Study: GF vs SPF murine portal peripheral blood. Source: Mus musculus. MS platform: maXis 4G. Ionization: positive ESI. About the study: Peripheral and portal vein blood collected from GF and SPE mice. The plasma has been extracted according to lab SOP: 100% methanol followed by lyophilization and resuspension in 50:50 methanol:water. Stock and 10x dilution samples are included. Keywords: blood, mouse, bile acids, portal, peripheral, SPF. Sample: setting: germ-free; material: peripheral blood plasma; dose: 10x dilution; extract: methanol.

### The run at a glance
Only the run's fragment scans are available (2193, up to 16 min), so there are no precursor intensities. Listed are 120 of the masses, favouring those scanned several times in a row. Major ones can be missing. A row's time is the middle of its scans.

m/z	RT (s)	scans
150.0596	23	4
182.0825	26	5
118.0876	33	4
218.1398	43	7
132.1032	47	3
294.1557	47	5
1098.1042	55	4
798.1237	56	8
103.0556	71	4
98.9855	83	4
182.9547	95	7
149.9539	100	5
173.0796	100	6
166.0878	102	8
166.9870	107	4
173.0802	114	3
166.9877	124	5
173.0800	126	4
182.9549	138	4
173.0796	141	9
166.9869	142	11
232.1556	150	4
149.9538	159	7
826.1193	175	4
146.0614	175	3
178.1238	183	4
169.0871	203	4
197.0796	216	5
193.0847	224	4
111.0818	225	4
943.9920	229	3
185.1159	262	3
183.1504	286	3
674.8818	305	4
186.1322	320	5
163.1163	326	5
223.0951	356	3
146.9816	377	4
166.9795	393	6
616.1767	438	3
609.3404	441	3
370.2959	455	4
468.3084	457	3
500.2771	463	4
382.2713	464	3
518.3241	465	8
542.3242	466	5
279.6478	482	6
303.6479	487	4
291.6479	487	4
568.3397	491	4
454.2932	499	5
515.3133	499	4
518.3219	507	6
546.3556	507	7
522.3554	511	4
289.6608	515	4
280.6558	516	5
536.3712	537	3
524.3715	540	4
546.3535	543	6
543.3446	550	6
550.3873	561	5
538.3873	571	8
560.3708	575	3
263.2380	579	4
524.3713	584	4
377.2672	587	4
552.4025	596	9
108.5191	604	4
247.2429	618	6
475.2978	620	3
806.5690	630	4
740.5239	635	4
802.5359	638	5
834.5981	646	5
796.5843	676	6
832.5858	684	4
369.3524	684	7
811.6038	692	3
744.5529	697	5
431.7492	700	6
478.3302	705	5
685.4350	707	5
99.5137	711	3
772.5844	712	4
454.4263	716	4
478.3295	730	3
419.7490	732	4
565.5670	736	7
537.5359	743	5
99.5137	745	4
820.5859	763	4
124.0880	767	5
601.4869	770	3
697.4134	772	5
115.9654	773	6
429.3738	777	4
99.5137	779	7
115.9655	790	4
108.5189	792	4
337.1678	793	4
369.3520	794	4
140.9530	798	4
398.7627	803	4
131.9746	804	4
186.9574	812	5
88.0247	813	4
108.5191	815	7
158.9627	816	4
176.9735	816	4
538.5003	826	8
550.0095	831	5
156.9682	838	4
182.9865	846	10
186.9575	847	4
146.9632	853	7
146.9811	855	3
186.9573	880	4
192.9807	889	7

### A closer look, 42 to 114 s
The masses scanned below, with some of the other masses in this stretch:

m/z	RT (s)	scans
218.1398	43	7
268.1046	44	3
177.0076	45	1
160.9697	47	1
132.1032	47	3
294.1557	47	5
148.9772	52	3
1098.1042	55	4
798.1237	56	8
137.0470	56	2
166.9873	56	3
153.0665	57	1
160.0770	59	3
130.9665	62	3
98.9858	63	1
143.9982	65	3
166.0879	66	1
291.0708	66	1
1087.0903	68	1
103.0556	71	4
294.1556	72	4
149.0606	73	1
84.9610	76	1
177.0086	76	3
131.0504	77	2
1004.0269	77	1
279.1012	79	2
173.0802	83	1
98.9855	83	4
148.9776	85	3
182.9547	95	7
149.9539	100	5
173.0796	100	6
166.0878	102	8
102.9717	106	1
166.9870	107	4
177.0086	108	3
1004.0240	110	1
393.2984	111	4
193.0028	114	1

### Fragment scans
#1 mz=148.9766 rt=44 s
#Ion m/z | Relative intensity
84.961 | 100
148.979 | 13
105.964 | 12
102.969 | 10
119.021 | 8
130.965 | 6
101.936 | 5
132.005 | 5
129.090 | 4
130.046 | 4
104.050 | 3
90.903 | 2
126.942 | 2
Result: Likely iron adduct ion: FeC2H7NO3+. (p = 0.96)

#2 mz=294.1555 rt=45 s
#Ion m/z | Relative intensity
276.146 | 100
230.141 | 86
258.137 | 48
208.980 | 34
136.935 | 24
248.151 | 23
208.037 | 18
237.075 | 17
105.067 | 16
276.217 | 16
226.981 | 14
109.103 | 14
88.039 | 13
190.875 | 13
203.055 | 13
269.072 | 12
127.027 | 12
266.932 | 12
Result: Best ion formula, uncertain: C12H24NO7+.

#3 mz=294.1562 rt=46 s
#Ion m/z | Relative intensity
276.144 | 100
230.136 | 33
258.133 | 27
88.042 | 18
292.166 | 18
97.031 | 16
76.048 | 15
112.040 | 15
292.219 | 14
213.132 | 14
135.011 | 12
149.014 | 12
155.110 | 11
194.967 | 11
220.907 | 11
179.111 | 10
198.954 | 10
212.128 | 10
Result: Best ion formula, uncertain: C12H24NO7+. A better scan would help confirm this.

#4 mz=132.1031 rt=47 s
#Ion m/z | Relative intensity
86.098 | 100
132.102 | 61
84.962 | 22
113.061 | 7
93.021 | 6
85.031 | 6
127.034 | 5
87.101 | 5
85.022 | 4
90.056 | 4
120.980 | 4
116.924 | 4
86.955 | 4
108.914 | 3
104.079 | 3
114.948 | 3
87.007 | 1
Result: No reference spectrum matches. Formula: undetermined. Mass differences fit CH2O2 to 86.098.

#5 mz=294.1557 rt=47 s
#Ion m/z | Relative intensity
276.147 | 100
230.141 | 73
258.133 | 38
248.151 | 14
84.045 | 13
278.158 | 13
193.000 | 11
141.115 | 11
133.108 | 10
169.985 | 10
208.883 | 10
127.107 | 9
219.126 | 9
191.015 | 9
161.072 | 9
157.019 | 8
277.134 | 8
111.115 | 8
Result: Best ion formula, uncertain: C12H24NO7+. (p = 0.55).
Peaks:
- m/z 84.045 C4H6NO+
- m/z 230.141 C11H20NO4+ (CH2O2 + H2O lost)
- m/z 248.151 C11H22NO5+ (CH2O2 lost)
- m/z 276.147 C12H22NO6+ (H2O lost)

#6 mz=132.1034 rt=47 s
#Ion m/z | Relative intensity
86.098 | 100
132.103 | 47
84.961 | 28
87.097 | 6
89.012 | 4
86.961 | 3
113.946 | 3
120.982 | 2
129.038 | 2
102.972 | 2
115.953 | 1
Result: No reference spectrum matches. Formula: undetermined. Mass differences fit CH2O2 to 86.098.

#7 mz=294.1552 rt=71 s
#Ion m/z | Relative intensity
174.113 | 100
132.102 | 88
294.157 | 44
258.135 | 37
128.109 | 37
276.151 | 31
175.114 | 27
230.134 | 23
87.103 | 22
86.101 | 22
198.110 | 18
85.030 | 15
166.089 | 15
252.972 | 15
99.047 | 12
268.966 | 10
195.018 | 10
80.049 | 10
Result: Best ion formula, uncertain: C12H24NO7+.

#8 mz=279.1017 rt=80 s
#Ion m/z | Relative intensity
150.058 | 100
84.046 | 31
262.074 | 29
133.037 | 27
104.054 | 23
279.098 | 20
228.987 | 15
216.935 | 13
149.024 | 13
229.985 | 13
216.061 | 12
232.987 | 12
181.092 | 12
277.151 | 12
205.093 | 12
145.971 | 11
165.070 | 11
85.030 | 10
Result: Best ion formula, uncertain: C10H19N2O5S+.

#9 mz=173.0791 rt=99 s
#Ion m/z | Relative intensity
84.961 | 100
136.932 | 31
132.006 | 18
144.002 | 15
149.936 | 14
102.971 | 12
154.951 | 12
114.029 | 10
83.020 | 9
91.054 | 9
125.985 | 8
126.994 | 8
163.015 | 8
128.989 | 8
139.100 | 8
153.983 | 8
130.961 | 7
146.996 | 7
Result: Likely inorganic or metal-containing ion. A better scan would help confirm this. (p = 0.77)

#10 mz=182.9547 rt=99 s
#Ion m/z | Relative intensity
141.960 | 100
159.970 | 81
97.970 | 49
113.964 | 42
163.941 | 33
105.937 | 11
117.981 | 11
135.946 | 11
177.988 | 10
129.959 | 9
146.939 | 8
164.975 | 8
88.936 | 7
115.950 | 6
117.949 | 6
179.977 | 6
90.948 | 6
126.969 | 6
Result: Likely inorganic or metal-containing ion. (p = 0.80)

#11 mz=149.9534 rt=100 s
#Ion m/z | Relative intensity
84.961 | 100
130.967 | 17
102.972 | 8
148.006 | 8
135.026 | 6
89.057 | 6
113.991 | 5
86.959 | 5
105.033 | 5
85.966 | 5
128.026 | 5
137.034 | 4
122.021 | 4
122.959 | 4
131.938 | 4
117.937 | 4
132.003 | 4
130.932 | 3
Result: Likely inorganic or metal-containing ion. (p = 0.80)

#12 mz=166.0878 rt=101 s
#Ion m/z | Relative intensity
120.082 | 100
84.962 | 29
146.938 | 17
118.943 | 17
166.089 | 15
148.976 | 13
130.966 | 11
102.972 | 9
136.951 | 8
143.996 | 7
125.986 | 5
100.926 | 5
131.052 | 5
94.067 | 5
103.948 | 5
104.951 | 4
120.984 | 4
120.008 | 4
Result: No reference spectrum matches. Formula: undetermined. Mass differences fit CH2O2 to 120.082.

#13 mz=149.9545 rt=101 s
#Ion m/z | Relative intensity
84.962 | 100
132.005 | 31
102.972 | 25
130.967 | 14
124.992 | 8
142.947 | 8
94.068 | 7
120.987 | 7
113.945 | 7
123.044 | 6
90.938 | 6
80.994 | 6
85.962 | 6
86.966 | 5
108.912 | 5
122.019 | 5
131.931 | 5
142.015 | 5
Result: Likely inorganic or metal-containing ion. (p = 0.80)

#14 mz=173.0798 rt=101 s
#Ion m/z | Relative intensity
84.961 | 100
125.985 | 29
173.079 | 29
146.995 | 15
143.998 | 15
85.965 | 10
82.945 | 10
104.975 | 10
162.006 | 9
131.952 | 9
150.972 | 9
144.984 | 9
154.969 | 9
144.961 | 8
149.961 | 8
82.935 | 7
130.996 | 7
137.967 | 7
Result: Likely inorganic or metal-containing ion. A better scan would help confirm this. (p = 0.77)

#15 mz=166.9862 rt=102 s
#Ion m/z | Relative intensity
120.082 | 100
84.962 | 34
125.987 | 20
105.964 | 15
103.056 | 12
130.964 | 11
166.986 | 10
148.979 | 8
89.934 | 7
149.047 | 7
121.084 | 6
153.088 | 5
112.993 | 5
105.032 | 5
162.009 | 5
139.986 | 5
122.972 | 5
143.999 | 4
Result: Likely inorganic or metal-containing ion. A better scan would help confirm this. (p = 0.67)

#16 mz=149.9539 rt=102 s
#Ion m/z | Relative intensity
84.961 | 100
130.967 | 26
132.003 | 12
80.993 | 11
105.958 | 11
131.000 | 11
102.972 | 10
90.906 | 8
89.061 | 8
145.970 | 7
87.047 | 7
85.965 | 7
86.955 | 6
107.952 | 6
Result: Likely inorganic or metal-containing ion. (p = 0.80)

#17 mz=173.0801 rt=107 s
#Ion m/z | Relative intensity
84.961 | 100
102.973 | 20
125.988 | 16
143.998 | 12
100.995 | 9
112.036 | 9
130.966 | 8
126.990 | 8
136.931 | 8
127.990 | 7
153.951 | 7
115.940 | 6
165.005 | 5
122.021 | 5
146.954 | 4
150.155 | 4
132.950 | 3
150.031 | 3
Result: Likely inorganic or metal-containing ion. A better scan would help confirm this. (p = 0.74)

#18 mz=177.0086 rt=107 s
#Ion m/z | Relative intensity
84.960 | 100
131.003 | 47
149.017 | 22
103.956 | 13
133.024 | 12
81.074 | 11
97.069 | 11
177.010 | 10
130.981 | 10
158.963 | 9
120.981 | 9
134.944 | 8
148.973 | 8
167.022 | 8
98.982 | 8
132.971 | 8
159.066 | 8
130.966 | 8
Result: Likely iron adduct ion: FeC4H11NO3+. (p = 0.80)

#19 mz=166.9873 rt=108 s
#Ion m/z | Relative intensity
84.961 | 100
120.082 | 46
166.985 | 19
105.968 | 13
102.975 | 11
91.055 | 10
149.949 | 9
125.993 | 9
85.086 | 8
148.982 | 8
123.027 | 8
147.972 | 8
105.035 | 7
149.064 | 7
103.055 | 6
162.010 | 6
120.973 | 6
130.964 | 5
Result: Likely inorganic or metal-containing ion. (p = 0.80)

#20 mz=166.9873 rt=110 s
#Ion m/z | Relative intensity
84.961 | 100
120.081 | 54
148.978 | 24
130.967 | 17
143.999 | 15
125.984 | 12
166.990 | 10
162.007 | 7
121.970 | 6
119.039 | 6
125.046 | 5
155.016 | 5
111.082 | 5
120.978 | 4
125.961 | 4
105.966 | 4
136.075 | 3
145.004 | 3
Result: Likely inorganic or metal-containing ion. (p = 0.80)

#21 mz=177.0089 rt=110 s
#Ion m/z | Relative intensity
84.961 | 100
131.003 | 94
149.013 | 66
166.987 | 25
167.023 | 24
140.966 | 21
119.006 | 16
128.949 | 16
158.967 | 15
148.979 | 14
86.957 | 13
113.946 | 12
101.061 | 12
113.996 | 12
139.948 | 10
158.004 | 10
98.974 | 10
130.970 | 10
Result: Likely iron adduct ion: FeC4H11NO3+. (p = 0.80)

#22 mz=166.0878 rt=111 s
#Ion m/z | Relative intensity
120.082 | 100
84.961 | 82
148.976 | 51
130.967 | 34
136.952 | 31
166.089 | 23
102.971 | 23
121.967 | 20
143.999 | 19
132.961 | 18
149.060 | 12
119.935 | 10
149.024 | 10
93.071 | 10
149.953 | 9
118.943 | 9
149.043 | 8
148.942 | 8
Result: C9H12NO2+; most likely C9H11NO2 as [M+H]+. No structure assigned. Some main peaks are unassigned, so the spectrum may be mixed.

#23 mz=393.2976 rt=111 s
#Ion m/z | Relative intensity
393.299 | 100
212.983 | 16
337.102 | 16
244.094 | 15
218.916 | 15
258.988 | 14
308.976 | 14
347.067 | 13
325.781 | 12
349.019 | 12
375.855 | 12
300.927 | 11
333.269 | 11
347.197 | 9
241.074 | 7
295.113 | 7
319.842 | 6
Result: Best ion formula, uncertain: C22H42NaO4+. Another ion of the same compound would help confirm this. Some main peaks are unassigned, so the spectrum may be mixed.

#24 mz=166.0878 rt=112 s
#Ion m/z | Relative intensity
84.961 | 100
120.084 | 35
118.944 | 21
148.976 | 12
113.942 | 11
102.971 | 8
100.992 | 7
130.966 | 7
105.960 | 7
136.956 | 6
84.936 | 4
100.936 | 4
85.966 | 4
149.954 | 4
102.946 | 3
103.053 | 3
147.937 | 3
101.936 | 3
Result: Best ion formula, uncertain: C9H12NO2+. Some main peaks are unassigned, so the spectrum may be mixed.

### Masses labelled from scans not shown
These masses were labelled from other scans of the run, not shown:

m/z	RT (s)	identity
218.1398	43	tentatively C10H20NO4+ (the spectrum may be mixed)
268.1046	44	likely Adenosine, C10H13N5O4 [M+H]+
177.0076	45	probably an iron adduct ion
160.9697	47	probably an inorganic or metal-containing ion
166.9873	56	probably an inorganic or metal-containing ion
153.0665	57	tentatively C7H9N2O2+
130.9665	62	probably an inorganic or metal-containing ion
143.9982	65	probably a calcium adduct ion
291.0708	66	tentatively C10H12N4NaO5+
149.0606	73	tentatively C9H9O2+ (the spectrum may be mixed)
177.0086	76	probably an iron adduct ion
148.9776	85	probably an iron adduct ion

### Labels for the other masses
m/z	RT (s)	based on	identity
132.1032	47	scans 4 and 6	not assigned
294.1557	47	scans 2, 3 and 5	tentatively C12H24NO7+
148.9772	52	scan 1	probably an iron adduct ion
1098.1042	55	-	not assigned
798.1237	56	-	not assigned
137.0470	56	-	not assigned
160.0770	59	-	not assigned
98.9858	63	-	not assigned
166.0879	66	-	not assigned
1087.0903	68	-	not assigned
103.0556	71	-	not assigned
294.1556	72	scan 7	tentatively C12H24NO7+
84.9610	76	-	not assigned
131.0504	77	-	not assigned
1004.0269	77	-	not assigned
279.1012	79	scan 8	tentatively C10H19N2O5S+
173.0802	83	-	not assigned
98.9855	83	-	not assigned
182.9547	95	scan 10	probably an inorganic or metal-containing ion
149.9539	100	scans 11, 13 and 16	probably an inorganic or metal-containing ion
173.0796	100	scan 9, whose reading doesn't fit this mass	not assigned
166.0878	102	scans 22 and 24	probably C9H11NO2 [M+H]+ (the spectrum may be mixed)
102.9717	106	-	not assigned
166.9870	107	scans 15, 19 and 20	probably an inorganic or metal-containing ion
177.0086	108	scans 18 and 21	probably an iron adduct ion
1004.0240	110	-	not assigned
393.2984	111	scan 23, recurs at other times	tentatively C22H42NaO4+ (the spectrum may be mixed) (perhaps background, or a peak's tail)
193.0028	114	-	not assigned